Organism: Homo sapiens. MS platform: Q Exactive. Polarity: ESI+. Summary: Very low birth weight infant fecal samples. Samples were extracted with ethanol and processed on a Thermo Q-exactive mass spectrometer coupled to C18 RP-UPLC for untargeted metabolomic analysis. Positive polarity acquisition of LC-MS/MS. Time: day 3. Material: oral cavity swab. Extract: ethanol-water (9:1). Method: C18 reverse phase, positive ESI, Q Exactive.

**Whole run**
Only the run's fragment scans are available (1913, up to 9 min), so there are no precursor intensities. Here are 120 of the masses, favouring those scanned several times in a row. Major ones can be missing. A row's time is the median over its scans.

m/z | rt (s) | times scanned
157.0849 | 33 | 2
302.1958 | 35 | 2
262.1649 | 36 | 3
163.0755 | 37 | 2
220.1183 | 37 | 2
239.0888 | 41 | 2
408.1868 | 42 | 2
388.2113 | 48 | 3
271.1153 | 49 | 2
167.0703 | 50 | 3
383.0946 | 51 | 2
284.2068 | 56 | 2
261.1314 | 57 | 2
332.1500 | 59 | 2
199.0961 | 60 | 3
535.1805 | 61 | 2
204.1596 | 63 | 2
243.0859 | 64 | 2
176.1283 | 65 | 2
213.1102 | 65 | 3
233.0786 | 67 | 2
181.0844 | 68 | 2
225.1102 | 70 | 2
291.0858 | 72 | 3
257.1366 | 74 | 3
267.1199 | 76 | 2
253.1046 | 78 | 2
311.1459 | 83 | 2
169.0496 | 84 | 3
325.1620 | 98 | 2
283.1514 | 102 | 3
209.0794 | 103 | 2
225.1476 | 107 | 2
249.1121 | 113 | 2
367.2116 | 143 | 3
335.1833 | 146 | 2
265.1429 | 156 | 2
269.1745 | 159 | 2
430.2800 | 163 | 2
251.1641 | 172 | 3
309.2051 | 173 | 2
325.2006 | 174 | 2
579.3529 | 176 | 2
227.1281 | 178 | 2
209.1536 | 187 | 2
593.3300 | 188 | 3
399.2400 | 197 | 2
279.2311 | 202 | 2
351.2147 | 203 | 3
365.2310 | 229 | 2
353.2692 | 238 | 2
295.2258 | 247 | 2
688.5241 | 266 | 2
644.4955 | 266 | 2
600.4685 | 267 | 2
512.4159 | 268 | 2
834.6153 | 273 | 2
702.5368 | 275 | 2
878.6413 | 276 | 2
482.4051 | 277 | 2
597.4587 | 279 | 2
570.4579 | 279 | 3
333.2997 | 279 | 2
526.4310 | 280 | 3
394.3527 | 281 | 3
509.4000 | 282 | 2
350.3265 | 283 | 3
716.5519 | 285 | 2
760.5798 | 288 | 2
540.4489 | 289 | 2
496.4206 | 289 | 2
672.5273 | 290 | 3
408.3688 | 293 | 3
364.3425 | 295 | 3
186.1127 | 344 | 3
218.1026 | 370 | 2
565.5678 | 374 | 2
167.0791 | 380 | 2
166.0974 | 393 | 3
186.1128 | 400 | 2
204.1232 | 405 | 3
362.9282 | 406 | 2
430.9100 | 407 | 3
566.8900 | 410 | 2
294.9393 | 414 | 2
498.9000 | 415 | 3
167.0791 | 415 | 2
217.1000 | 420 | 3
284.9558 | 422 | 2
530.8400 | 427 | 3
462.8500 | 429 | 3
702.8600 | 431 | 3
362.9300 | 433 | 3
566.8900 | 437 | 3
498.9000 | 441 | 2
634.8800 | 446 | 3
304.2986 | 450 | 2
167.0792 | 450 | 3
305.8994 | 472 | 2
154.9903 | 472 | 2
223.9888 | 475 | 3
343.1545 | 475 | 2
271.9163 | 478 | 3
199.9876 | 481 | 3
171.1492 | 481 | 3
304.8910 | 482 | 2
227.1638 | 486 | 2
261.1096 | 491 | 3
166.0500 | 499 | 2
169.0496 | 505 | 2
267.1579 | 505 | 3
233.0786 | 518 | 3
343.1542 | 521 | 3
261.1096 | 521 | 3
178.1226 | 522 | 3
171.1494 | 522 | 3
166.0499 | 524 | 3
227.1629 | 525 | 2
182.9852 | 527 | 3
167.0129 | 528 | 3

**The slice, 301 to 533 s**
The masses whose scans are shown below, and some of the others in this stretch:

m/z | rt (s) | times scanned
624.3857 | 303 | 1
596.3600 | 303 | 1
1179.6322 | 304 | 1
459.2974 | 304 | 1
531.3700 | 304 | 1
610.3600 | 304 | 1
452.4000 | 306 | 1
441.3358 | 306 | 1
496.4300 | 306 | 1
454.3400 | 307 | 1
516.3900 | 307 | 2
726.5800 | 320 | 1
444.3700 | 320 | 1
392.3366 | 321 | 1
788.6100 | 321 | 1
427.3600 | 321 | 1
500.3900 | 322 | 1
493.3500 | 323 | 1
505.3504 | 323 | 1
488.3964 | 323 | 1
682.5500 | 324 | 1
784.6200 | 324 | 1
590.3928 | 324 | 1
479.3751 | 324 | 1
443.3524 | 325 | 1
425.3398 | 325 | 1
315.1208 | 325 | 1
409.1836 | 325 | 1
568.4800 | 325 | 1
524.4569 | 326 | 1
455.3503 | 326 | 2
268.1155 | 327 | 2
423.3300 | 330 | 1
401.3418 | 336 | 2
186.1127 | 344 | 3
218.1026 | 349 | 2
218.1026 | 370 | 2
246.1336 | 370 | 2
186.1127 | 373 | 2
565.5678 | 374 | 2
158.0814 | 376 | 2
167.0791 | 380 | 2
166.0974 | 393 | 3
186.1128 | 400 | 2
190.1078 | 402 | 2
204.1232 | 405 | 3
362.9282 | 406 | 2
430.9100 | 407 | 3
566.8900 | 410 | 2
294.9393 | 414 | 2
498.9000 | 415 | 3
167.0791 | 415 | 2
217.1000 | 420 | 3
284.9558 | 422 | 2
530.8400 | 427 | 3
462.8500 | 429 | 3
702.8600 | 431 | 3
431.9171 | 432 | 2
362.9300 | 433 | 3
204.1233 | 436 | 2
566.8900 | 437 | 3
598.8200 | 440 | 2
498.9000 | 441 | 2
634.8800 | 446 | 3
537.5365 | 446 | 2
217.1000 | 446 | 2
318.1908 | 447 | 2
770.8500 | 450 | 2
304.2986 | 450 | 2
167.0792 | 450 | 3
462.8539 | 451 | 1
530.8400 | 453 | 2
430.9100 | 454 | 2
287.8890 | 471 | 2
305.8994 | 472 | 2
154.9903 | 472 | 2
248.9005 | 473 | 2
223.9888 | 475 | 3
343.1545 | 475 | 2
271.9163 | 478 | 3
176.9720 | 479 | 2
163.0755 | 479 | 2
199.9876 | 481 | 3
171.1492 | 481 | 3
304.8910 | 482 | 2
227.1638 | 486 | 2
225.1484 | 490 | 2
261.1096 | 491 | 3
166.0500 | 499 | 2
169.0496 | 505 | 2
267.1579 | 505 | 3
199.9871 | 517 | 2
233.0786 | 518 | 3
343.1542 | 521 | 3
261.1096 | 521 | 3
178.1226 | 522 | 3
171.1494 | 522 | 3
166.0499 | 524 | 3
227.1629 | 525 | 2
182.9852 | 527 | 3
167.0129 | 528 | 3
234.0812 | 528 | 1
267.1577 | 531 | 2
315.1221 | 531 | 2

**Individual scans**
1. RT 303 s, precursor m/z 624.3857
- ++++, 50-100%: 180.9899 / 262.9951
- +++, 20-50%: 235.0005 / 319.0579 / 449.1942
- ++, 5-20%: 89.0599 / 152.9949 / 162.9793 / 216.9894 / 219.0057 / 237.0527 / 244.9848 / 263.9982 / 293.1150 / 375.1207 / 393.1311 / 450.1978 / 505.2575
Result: Ion formula probably C30H59NO10P+. (p = 0.67).
Peak formulas, by exact mass: 89.0599: C4H9O2+; 152.9949: C3H6O5P+; 162.9793: C4H4O5P+; 180.9899: C4H6O6P+; 216.9894: C7H6O6P+; 219.0057: C7H8O6P+; 235.0005: C7H8O7P+; 237.0527: C8H14O6P+; 244.9848: C8H6O7P+; 262.9951: C8H8O8P+; 293.1150: C12H22O6P+; 319.0579: C12H16O8P+

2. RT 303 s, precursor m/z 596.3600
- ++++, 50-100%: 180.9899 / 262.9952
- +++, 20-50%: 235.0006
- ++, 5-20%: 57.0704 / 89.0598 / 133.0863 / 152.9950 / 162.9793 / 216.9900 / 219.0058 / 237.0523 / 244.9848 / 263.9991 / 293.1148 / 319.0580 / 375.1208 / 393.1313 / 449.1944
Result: Ion C28H55NO10P+, likely [M+NH4]+ of C28H51O10P; structure open. (p = 0.79).
Peak formulas, by exact mass: 57.0704: C4H9+; 89.0598: C4H9O2+; 133.0863: C6H13O3+; 152.9950: C3H6O5P+; 162.9793: C4H4O5P+; 180.9899: C4H6O6P+; 216.9900: C7H6O6P+; 219.0058: C7H8O6P+; 235.0006: C7H8O7P+; 237.0523: C8H14O6P+; 244.9848: C8H6O7P+; 262.9952: C8H8O8P+; 293.1148: C12H22O6P+; 319.0580: C12H16O8P+
Structure candidates for C28H51O10P [M+NH4]+, most likely first: CCCCOC(=O)CC(C(=O)OCCCC)P(=O)(OCCCC)C(CC(=O)OCCCC)C(=O)OCCCC (in silico): 16%; not listed: 84%

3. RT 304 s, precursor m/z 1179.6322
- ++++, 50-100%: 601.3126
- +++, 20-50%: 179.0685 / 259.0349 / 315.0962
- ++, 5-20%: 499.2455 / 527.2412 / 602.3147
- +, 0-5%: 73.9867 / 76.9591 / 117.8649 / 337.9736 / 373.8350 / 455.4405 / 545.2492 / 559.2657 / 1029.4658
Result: Appears at about the same time as scan 2, and together they fit one molecule, C28H51O10P, as [M+NH4]+ there and [2M+Na]+ here. So this ion is probably C56H102NaO20P2+.

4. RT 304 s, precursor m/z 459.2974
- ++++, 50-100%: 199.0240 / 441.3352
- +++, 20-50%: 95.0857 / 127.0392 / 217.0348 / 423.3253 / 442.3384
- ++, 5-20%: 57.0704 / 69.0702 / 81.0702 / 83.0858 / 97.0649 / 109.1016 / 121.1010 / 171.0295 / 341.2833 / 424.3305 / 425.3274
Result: Ion C24H43O8+, likely [M+H]+ of C24H42O8; structure open. A better scan would help confirm this. (p = 0.87).
Peak formulas, by exact mass: 57.0704: C4H9+; 69.0702: C5H9+; 81.0702: C6H9+; 83.0858: C6H11+; 95.0857: C7H11+; 97.0649: C6H9O+; 109.1016: C8H13+; 127.0392: C6H7O3+; 171.0295: C7H7O5+; 199.0240: C8H7O6+; 217.0348: C8H9O7+
Structure candidates for C24H42O8 [M+H]+, most likely first: tetrabutyl butane-1,2,3,4-tetracarboxylate, CCCCOC(=O)CC(C(=O)OCCCC)C(CC(=O)OCCCC)C(=O)OCCCC: 30%; tetrakis(2-methylpropyl) butane-1,2,3,4-tetracarboxylate, CC(C)COC(=O)CC(C(=O)OCC(C)C)C(CC(=O)OCC(C)C)C(=O)OCC(C)C: 10%; tetrabutan-2-yl butane-1,2,3,4-tetracarboxylate, CCC(C)OC(=O)CC(C(=O)OC(C)CC)C(CC(=O)OC(C)CC)C(=O)OC(C)CC: 4%; tetratert-butyl butane-1,2,3,4-tetracarboxylate, CC(C)(C)OC(=O)CC(C(=O)OC(C)(C)C)C(CC(=O)OC(C)(C)C)C(=O)OC(C)(C)C: 3%; not listed: 53%

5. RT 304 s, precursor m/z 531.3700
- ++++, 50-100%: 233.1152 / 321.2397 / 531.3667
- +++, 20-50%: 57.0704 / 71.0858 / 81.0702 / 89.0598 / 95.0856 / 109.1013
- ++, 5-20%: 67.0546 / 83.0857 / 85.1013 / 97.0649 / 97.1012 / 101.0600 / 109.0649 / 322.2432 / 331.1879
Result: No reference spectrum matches. No formula scored well. Low-mass fragments fit 109.1013 C8H13+, 97.1012 C7H13+, 95.0856 C7H11+, 89.0598 C4H9O2+, 85.1013 C6H13+, 83.0857 C6H11+, 81.0702 C6H9+, 71.0858 C5H11+, 67.0546 C5H7+, 57.0704 C4H9+. Commonly read as 89.0598 (polyethylene glycol unit), though other structures fit.

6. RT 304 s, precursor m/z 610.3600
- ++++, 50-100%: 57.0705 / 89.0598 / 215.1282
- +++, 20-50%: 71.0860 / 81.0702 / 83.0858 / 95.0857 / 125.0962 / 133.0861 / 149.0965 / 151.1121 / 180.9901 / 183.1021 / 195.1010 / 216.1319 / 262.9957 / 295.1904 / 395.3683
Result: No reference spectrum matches. No formula scored well. Low-mass fragments fit 149.0965 C10H13O+, 95.0857 C7H11+, 89.0598 C4H9O2+, 83.0858 C6H11+, 81.0702 C6H9+, 71.0860 C5H11+, 57.0705 C4H9+. Commonly read as 89.0598 (polyethylene glycol unit), though other structures fit.

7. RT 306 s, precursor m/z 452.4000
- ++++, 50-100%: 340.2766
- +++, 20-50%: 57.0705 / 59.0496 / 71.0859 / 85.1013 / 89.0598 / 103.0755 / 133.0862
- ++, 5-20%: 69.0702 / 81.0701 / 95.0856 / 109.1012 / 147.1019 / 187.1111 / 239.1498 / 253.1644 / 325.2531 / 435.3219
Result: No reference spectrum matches. No formula scored well. Low-mass fragments fit 109.1012 C8H13+, 95.0856 C7H11+, 89.0598 C4H9O2+, 85.1013 C6H13+, 81.0701 C6H9+, 71.0859 C5H11+, 69.0702 C5H9+, 59.0496 C3H7O+, 57.0705 C4H9+. Commonly read as 89.0598 (polyethylene glycol unit), though other structures fit.

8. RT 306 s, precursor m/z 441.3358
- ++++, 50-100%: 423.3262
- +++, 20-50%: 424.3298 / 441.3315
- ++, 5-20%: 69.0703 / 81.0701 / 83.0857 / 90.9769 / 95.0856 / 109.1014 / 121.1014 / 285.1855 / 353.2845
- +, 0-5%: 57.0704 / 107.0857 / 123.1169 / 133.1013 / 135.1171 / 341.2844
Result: Ion C29H45O3+, likely [M+H]+ of C29H44O3; structure open. (p = 0.86).
Peak formulas, by exact mass: 57.0704: C4H9+; 69.0703: C5H9+; 81.0701: C6H9+; 83.0857: C6H11+; 95.0856: C7H11+; 107.0857: C8H11+; 109.1014: C8H13+; 123.1169: C9H15+; 133.1013: C10H13+; 135.1171: C10H15+; 285.1855: C19H25O2+ (loss of C10H20O); 341.2844: C24H37O+ (loss of C5H8O2); 353.2845: C25H37O+ (loss of C4H8O2); 423.3262: C29H43O2+ (loss of H2O); 441.3315: precursor

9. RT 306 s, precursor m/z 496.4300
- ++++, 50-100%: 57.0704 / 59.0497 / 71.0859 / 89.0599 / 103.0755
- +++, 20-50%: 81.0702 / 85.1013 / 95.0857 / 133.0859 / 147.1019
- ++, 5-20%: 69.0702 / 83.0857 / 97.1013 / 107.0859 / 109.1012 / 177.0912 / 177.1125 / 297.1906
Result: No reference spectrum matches. No formula scored well. Low-mass fragments fit 109.1012 C8H13+, 107.0859 C8H11+, 97.1013 C7H13+, 95.0857 C7H11+, 89.0599 C4H9O2+, 85.1013 C6H13+, 83.0857 C6H11+, 81.0702 C6H9+, 71.0859 C5H11+, 69.0702 C5H9+, 59.0497 C3H7O+, 57.0704 C4H9+. Commonly read as 89.0599 (polyethylene glycol unit), though other structures fit.

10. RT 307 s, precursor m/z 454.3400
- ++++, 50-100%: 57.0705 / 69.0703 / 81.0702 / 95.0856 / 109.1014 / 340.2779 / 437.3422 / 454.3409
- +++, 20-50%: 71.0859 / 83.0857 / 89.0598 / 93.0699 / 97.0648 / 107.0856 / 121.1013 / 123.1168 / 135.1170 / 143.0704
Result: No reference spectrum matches. No formula scored well. Low-mass fragments fit 135.1170 C10H15+, 123.1168 C9H15+, 109.1014 C8H13+, 107.0856 C8H11+, 95.0856 C7H11+, 93.0699 C7H9+, 89.0598 C4H9O2+, 83.0857 C6H11+, 81.0702 C6H9+, 71.0859 C5H11+, 69.0703 C5H9+, 57.0705 C4H9+. Commonly read as 89.0598 (polyethylene glycol unit), though other structures fit.

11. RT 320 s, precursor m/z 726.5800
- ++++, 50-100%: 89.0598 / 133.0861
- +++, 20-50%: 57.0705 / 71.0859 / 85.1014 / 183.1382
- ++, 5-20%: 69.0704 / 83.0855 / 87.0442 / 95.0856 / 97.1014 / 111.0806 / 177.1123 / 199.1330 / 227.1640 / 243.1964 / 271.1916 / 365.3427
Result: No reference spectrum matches. No formula scored well. Low-mass fragments fit 97.1014 C7H13+, 95.0856 C7H11+, 89.0598 C4H9O2+, 87.0442 C4H7O2+, 85.1014 C6H13+, 83.0855 C6H11+, 71.0859 C5H11+, 69.0704 C5H9+, 57.0705 C4H9+. Commonly read as 89.0598 (polyethylene glycol unit), though other structures fit.

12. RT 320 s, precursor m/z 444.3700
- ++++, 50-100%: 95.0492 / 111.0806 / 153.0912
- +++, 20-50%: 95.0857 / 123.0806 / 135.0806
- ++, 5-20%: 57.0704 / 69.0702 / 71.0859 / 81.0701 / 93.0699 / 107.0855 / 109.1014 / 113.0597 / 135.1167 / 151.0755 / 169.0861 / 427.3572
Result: Ion formula probably C25H50NO5+. (p = 0.69).
Peak formulas, by exact mass: 57.0704: C4H9+; 69.0702: C5H9+; 71.0859: C5H11+; 81.0701: C6H9+; 93.0699: C7H9+; 95.0492: C6H7O+; 95.0857: C7H11+; 107.0855: C8H11+; 109.1014: C8H13+; 111.0806: C7H11O+; 113.0597: C6H9O2+; 135.0806: C9H11O+; 135.1167: C10H15+; 151.0755: C9H11O2+; 153.0912: C9H13O2+; 169.0861: C9H13O3+

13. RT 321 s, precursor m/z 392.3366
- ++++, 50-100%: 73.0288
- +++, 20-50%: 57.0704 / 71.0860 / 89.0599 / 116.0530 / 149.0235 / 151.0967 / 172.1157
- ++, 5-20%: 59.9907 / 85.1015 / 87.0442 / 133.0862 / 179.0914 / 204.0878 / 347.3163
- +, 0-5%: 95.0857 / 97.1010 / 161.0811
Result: Ion C21H46NO5+, likely [M+NH4]+ of C21H42O5; structure open. (p = 0.76).
Peak formulas, by exact mass: 57.0704: C4H9+; 71.0860: C5H11+; 73.0288: C3H5O2+; 85.1015: C6H13+; 87.0442: C4H7O2+; 151.0967: C6H15O4+; 179.0914: C7H15O5+; 347.3163: C20H43O4+ (loss of CH3NO)
Structure candidates for C21H42O5 [M+NH4]+, most likely first: CCCCCCCCCCCCCCOCCOCCOCCOC=O (in silico): 17%; not listed: 83%

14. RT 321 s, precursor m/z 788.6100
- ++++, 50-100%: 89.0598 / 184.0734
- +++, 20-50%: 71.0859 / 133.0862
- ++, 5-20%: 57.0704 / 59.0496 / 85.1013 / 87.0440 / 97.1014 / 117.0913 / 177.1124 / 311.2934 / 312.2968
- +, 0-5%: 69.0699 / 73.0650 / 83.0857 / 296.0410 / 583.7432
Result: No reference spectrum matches. No formula scored well. Low-mass fragments fit 97.1014 C7H13+, 89.0598 C4H9O2+, 87.0440 C4H7O2+, 85.1013 C6H13+, 71.0859 C5H11+, 59.0496 C3H7O+, 57.0704 C4H9+. Commonly read as 89.0598 (polyethylene glycol unit), though other structures fit.

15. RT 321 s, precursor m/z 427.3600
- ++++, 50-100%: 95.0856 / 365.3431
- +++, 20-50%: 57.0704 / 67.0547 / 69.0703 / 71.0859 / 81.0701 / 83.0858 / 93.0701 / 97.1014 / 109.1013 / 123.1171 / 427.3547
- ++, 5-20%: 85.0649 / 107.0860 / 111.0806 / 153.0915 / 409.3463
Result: Ion formula probably C29H47O2+. A better scan would help confirm this. (p = 0.65).
Peak formulas, by exact mass: 57.0704: C4H9+; 67.0547: C5H7+; 69.0703: C5H9+; 71.0859: C5H11+; 81.0701: C6H9+; 83.0858: C6H11+; 85.0649: C5H9O+; 93.0701: C7H9+; 95.0856: C7H11+; 97.1014: C7H13+; 107.0860: C8H11+; 109.1013: C8H13+; 111.0806: C7H11O+; 123.1171: C9H15+; 153.0915: C9H13O2+; 409.3463: C29H45O+ (loss of H2O); 427.3547: precursor
Structure candidates for C29H46O2 [M+H]+, most likely first: Stigmast-4-ene-3,6-dione, CCC(CCC(C)C1CCC2C3CC(=O)C4=CC(=O)CCC4(C)C3CCC12C)C(C)C: 24%; not listed: 76%

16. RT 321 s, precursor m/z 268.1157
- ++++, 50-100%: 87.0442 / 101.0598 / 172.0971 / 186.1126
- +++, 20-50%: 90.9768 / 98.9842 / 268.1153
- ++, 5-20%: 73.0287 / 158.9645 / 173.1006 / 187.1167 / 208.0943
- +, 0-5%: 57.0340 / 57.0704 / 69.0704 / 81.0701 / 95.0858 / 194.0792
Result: Ion C11H19NNaO5+, likely [M+Na]+ of C11H19NO5; structure open. (p = 0.78). Likely class: Carboxylic acids and derivatives. This ion alone may not settle the call.
Peak formulas, by exact mass: 73.0287: C3H5O2+ (loss of C8H14NNaO3); 87.0442: C4H7O2+ (loss of C7H12NNaO3); 101.0598: C5H9O2+ (loss of C6H10NNaO3); 172.0971: C8H14NO3+ (loss of C3H5NaO2); 186.1126: C9H16NO3+ (loss of C2H3NaO2); 208.0943: C9H15NNaO3+ (loss of C2H4O2); 268.1153: precursor

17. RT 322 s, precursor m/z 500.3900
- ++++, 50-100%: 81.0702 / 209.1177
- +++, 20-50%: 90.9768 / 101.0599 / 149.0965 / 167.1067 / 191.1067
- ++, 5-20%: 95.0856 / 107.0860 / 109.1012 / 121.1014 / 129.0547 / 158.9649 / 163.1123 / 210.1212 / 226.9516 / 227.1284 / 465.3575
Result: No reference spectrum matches. No formula scored well. Low-mass fragments fit 163.1123 C11H15O+, 149.0965 C10H13O+, 109.1012 C8H13+, 107.0860 C8H11+, 95.0856 C7H11+, 81.0702 C6H9+.

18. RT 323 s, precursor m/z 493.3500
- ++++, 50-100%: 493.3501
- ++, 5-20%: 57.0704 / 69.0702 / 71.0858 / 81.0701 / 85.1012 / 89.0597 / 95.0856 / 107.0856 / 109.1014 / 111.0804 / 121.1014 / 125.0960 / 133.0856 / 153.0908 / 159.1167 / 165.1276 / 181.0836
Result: Ion formula probably C27H50NaO6+. (p = 0.59).
Peak formulas, by exact mass: 57.0704: C4H9+; 69.0702: C5H9+; 71.0858: C5H11+; 81.0701: C6H9+; 85.1012: C6H13+; 95.0856: C7H11+; 107.0856: C8H11+; 109.1014: C8H13+; 111.0804: C7H11O+; 153.0908: C9H13O2+; 159.1167: C12H15+; 165.1276: C11H17O+; 181.0836: C8H14NaO3+; 493.3501: precursor

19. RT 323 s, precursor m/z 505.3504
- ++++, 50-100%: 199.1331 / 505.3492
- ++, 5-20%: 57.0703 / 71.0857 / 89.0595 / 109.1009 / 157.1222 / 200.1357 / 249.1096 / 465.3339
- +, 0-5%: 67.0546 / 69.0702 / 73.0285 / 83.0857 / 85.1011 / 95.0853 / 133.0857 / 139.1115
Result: Ion formula probably C30H49O6+. A better scan would help confirm this. (p = 0.67).
Peak formulas, by exact mass: 57.0703: C4H9+; 67.0546: C5H7+; 71.0857: C5H11+; 73.0285: C3H5O2+; 83.0857: C6H11+; 85.1011: C6H13+; 95.0853: C7H11+; 109.1009: C8H13+; 139.1115: C9H15O+; 157.1222: C9H17O2+; 199.1331: C11H19O3+; 505.3492: precursor

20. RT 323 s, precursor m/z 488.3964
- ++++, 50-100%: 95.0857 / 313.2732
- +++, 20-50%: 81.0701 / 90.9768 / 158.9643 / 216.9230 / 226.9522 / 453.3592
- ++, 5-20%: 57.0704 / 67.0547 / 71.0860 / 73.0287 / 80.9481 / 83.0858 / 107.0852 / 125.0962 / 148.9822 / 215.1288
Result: Ion formula probably C27H54NO6+.
Peak formulas, by exact mass: 57.0704: C4H9+; 67.0547: C5H7+; 71.0860: C5H11+; 73.0287: C3H5O2+; 81.0701: C6H9+; 83.0858: C6H11+; 95.0857: C7H11+; 107.0852: C8H11+; 215.1288: C11H19O4+; 313.2732: C19H37O3+ (loss of C8H17NO3); 453.3592: C27H49O5+ (loss of H2O + NH3)

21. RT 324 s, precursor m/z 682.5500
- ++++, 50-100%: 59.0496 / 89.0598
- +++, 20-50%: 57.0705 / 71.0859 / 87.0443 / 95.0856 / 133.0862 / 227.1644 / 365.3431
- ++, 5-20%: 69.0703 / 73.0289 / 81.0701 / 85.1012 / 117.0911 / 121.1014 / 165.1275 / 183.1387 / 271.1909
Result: Ion formula probably C36H76NO10+. (p = 0.67).
Peak formulas, by exact mass: 57.0705: C4H9+; 59.0496: C3H7O+; 69.0703: C5H9+; 71.0859: C5H11+; 73.0289: C3H5O2+; 81.0701: C6H9+; 85.1012: C6H13+; 87.0443: C4H7O2+; 95.0856: C7H11+; 117.0911: C6H13O2+; 165.1275: C11H17O+; 183.1387: C11H19O2+; 227.1644: C13H23O3+; 271.1909: C15H27O4+; 365.3431: C24H45O2+
Structure candidates for C36H72O10 [M+NH4]+, most likely first: CCCCCCCCC=CCCCCCCCCOCCOCCOCCOCCOCCOCCOCCOCCOCCO: 10%; not listed: 90%

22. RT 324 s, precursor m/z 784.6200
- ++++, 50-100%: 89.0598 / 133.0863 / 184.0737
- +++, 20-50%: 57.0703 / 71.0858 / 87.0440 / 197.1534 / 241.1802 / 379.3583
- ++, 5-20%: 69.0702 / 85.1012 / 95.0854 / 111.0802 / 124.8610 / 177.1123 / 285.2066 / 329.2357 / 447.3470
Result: The ion is best explained as C45H87NO7P+.
Peak formulas, by exact mass: 57.0703: C4H9+; 69.0702: C5H9+; 71.0858: C5H11+; 85.1012: C6H13+; 87.0440: C4H7O2+; 95.0854: C7H11+; 111.0802: C7H11O+; 184.0737: C5H15NO4P+; 197.1534: C12H21O2+; 241.1802: C14H25O3+; 285.2066: C16H29O4+; 379.3583: C25H47O2+; 447.3470: C28H47O4+

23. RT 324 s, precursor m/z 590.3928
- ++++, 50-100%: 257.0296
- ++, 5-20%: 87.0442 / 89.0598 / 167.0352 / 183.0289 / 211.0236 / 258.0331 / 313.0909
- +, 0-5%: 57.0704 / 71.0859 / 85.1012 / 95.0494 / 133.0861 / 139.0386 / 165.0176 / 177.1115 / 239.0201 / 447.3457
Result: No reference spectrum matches. No formula scored well. Low-mass fragments fit 89.0598 C4H9O2+, 87.0442 C4H7O2+. Commonly read as 89.0598 (polyethylene glycol unit), though other structures fit.

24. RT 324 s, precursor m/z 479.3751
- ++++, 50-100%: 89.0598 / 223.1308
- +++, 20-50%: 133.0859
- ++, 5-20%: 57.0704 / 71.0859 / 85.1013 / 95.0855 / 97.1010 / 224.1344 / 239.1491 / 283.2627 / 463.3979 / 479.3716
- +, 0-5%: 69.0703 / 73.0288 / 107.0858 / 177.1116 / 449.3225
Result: Ion formula probably C27H52NaO5+. (p = 0.78).
Peak formulas, by exact mass: 57.0704: C4H9+; 71.0859: C5H11+; 85.1013: C6H13+; 95.0855: C7H11+; 97.1010: C7H13+; 223.1308: C11H20NaO3+; 283.2627: C18H35O2+ (loss of C9H17NaO3); 479.3716: precursor

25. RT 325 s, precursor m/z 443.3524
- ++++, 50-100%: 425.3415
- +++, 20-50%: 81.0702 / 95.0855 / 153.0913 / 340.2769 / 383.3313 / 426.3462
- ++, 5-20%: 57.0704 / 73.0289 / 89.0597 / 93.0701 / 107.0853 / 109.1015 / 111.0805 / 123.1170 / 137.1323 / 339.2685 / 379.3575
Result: Ion C29H47O3+, likely [M+H]+ of C29H46O3; structure open. (p = 0.82).
Peak formulas, by exact mass: 57.0704: C4H9+; 73.0289: C3H5O2+; 81.0702: C6H9+; 93.0701: C7H9+; 95.0855: C7H11+; 107.0853: C8H11+; 109.1015: C8H13+; 111.0805: C7H11O+; 123.1170: C9H15+; 137.1323: C10H17+; 153.0913: C9H13O2+; 339.2685: C24H35O+ (loss of C5H12O2); 340.2769: C24H36O+•; 383.3313: C27H43O+ (loss of C2H4O2); 425.3415: C29H45O2+ (loss of H2O)
Structure candidates for C29H46O3 [M+H]+, most likely first: 7-Oxocholesteryl acetate, CC(=O)OC1CCC2(C)C(=CC(=O)C3C2CCC2(C)C(C(C)CCCC(C)C)CCC32)C1: 24%; CC(=O)C1(O)CCC2(C)C(=CC(=O)C3C2CCC2(C)C(C(C)CCCC(C)C)CCC32)C1: 4%; not listed: 72%

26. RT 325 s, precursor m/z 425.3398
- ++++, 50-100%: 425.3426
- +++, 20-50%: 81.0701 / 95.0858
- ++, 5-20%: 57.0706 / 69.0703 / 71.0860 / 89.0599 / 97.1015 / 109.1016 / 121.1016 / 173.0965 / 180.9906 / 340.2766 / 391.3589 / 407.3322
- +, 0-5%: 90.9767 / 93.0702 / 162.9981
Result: Elutes with scan 25, and the two masses fit one molecule, C29H46O3, as [M+H]+ there and [M+H-H2O]+ here. So this ion is probably C29H45O2+.
Peak formulas, by exact mass: 57.0706: C4H9+; 69.0703: C5H9+; 71.0860: C5H11+; 81.0701: C6H9+; 93.0702: C7H9+; 95.0858: C7H11+; 97.1015: C7H13+; 109.1016: C8H13+; 173.0965: C12H13O+; 340.2766: C24H36O+•; 407.3322: C29H43O+ (loss of H2O); 425.3426: precursor

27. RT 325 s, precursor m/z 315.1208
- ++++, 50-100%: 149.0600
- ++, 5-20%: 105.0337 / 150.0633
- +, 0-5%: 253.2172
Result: Likely Diethylene glycol dibenzoate, O=C(OCCOCCOC(=O)c1ccccc1)c1ccccc1 (C18H18O5, [M+H]+). (p = 0.84).
Peak formulas, by exact mass: 105.0337: C7H5O+ benzoyl; 149.0600: C9H9O2+ (piece *CCOC(=O)c1ccccc1)
Structure candidates for C18H18O5 [M+H]+, most likely first: Diethylene glycol dibenzoate, O=C(OCCOCCOC(=O)c1ccccc1)c1ccccc1: 84%; not listed: 16%

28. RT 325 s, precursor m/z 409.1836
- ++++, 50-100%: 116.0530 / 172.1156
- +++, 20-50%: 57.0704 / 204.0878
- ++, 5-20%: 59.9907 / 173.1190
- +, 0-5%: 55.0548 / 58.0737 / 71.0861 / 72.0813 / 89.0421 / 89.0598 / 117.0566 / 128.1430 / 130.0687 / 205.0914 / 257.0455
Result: Ion formula probably C16H34KO9+. This ion alone may not settle the call. Some main peaks are unassigned, so the spectrum may be mixed.

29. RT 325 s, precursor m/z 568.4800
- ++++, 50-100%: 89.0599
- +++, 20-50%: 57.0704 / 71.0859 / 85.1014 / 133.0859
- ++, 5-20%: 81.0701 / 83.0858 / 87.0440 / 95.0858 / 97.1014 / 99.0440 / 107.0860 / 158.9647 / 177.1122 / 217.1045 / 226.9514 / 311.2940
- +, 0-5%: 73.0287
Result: [M+NH4]+ of C30H62O8; a weak lead is CCCCCCCCCCCCCCCCOCCOCCOCCOCCOCCOCCOCCO or something close to it. (p = 0.55).
Peak formulas, by exact mass: 57.0704: C4H9+; 71.0859: C5H11+; 73.0287: C3H5O2+; 81.0701: C6H9+; 83.0858: C6H11+; 85.1014: C6H13+; 87.0440: C4H7O2+; 95.0858: C7H11+; 97.1014: C7H13+; 99.0440: C5H7O2+; 107.0860: C8H11+; 311.2940: C20H39O2+

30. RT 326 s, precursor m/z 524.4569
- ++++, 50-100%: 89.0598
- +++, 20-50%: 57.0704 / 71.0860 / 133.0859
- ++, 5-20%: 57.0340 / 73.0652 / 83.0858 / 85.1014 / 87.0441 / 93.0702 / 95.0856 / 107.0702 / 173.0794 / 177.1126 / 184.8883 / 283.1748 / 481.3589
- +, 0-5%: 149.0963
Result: [M+NH4]+ of C28H58O7; a weak lead is CCCCCCCCCCCCCCCCOCCOCCOCCOCCOCCOCCO or something close to it. (p = 0.64).
Peak formulas, by exact mass: 57.0340: C3H5O+; 57.0704: C4H9+; 71.0860: C5H11+; 73.0652: C4H9O+; 83.0858: C6H11+; 85.1014: C6H13+; 87.0441: C4H7O2+; 93.0702: C7H9+; 95.0856: C7H11+; 107.0702: C4H11O3+; 149.0963: C10H13O+; 283.1748: C12H27O7+

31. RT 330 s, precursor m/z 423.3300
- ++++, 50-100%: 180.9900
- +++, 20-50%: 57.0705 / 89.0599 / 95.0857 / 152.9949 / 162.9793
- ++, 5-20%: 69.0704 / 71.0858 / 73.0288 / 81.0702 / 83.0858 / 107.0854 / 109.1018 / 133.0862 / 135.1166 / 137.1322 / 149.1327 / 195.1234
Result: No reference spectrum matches. No formula scored well. Low-mass fragments fit 149.1327 C11H17+, 137.1322 C10H17+, 135.1166 C10H15+, 109.1018 C8H13+, 107.0854 C8H11+, 95.0857 C7H11+, 89.0599 C4H9O2+, 83.0858 C6H11+, 81.0702 C6H9+, 73.0288 C3H5O2+, 71.0858 C5H11+, 69.0704 C5H9+, 57.0705 C4H9+. Commonly read as 89.0599 (polyethylene glycol unit), though other structures fit.

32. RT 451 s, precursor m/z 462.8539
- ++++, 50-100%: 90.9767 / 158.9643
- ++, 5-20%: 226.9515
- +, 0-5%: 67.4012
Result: Reads as salt cluster ion (C4H8O10Cl2Na6K+). (p = 0.87)

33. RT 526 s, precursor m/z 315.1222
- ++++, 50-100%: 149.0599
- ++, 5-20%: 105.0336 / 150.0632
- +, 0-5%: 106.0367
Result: Likely Diethylene glycol dibenzoate, O=C(OCCOCCOC(=O)c1ccccc1)c1ccccc1 (C18H18O5, [M+H]+). (p = 0.84).
Peak formulas, by exact mass: 105.0336: C7H5O+ benzoyl; 149.0599: C9H9O2+ (piece *CCOC(=O)c1ccccc1)
Structure candidates for C18H18O5 [M+H]+, most likely first: Diethylene glycol dibenzoate, O=C(OCCOCCOC(=O)c1ccccc1)c1ccccc1: 84%; not listed: 16%

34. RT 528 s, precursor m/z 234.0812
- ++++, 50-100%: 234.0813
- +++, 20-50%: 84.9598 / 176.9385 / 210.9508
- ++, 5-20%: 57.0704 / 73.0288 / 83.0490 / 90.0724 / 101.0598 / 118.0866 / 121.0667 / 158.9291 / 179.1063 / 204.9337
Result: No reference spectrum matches. No formula scored well. Low-mass fragments fit 118.0866 C5H12NO2+, 73.0288 C3H5O2+, 57.0704 C4H9+.

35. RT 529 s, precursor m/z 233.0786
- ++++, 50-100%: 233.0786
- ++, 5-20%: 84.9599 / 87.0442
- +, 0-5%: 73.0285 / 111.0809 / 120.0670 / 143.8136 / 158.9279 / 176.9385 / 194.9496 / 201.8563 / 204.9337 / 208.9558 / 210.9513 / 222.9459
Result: Reads as inorganic or metal-containing ion. A better scan would help confirm this. (p = 0.78)

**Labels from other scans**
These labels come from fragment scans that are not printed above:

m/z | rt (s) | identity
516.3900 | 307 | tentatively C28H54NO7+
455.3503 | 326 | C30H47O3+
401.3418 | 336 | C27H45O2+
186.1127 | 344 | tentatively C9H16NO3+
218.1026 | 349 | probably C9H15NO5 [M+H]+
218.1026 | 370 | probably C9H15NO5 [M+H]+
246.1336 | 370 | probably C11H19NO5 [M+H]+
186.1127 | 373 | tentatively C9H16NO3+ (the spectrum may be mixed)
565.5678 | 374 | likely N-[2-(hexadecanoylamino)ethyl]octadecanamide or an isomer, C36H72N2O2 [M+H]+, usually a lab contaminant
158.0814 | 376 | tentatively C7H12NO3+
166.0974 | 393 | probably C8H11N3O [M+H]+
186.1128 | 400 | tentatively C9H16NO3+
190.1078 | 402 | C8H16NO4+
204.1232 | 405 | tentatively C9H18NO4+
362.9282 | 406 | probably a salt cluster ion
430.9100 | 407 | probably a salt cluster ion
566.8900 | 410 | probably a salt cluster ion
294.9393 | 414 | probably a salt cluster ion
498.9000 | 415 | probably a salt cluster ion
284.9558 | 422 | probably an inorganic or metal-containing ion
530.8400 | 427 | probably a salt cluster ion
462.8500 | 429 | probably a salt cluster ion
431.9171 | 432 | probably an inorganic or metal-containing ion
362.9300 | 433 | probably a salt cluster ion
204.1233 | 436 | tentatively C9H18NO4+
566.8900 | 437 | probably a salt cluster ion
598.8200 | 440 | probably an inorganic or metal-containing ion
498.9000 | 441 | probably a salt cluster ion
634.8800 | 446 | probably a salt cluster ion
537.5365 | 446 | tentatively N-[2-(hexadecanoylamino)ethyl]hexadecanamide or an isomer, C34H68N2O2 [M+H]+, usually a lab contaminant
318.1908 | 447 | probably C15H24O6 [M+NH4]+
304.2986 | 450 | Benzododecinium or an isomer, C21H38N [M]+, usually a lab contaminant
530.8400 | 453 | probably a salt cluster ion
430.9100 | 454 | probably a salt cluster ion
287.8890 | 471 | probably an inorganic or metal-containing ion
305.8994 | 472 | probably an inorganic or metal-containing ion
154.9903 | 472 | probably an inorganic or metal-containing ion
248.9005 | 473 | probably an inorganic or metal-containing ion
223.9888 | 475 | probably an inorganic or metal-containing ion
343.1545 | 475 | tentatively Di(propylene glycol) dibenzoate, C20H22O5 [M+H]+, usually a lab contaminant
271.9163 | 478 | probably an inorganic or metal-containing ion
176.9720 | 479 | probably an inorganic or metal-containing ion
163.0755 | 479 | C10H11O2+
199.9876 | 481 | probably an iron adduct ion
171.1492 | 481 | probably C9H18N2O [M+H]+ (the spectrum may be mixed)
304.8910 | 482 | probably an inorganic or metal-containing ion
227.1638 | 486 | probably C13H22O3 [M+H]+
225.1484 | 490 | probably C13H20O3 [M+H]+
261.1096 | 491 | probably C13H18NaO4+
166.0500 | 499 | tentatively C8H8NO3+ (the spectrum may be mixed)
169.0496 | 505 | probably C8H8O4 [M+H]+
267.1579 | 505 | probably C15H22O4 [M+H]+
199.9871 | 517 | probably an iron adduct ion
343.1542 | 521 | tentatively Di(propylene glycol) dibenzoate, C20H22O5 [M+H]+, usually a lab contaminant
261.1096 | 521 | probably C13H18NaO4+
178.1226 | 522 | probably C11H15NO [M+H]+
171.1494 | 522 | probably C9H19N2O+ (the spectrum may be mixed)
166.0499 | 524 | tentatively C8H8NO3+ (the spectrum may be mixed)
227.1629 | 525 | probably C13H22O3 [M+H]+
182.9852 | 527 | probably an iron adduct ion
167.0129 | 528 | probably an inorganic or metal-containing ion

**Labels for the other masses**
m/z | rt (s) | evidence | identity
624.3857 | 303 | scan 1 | tentatively C30H59NO10P+
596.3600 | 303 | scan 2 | probably C28H51O10P [M+NH4]+
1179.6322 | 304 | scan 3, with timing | probably [2M+Na]+ of the molecule that gives 596.3600 (C28H51O10P)
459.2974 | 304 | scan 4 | probably C24H42O8 [M+H]+
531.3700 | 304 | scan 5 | no label
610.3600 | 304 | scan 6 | no label
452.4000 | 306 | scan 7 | no label
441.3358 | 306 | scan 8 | probably C29H44O3 [M+H]+
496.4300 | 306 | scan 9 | no label
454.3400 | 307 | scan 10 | no label
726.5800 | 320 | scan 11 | no label
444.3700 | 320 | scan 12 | tentatively C25H50NO5+
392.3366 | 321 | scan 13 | probably C21H42O5 [M+NH4]+
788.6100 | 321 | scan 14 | no label
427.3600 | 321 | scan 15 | tentatively C29H47O2+
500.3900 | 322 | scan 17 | no label
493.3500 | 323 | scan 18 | tentatively C27H50NaO6+
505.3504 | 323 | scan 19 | tentatively C30H49O6+
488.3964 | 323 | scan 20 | tentatively C27H54NO6+
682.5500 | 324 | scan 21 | tentatively C36H76NO10+
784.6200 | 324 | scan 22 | C45H87NO7P+
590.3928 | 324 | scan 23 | no label
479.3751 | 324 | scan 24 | tentatively C27H52NaO5+
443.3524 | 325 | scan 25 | probably C29H46O3 [M+H]+
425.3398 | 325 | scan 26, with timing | probably [M+H-H2O]+ of the molecule that gives 443.3524 (C29H46O3)
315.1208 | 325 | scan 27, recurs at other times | likely Diethylene glycol dibenzoate, C18H18O5 [M+H]+, usually a lab contaminant (perhaps background, or a peak's tail)
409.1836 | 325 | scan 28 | tentatively C16H34KO9+ (the spectrum may be mixed)
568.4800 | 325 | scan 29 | tentatively CCCCCCCCCCCCCCCCOCCOCCOCCOCCOCCOCCOCCO or an isomer, C30H62O8 [M+NH4]+, usually a lab contaminant
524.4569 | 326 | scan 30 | tentatively CCCCCCCCCCCCCCCCOCCOCCOCCOCCOCCOCCO or an isomer, C28H58O7 [M+NH4]+, usually a lab contaminant
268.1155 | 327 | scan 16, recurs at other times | probably C11H19NO5 [M+Na]+ (perhaps background, or a peak's tail)
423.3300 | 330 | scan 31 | no label
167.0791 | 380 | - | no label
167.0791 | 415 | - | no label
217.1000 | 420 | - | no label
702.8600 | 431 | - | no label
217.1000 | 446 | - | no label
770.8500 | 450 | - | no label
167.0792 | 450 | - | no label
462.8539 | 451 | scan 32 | probably a salt cluster ion
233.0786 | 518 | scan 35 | probably an inorganic or metal-containing ion
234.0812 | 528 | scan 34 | no label
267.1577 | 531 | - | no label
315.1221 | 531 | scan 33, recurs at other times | likely Diethylene glycol dibenzoate, C18H18O5 [M+H]+, usually a lab contaminant (perhaps background, or a peak's tail)

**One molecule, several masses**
- At 303 s, 2 masses probably come from one molecule, C28H51O10P: 596.3600 [M+NH4]+ and 1179.6322 [2M+Na]+.
- At 325 s, 2 masses probably come from one molecule, C29H46O3: 443.3524 [M+H]+ and 425.3398 [M+H-H2O]+.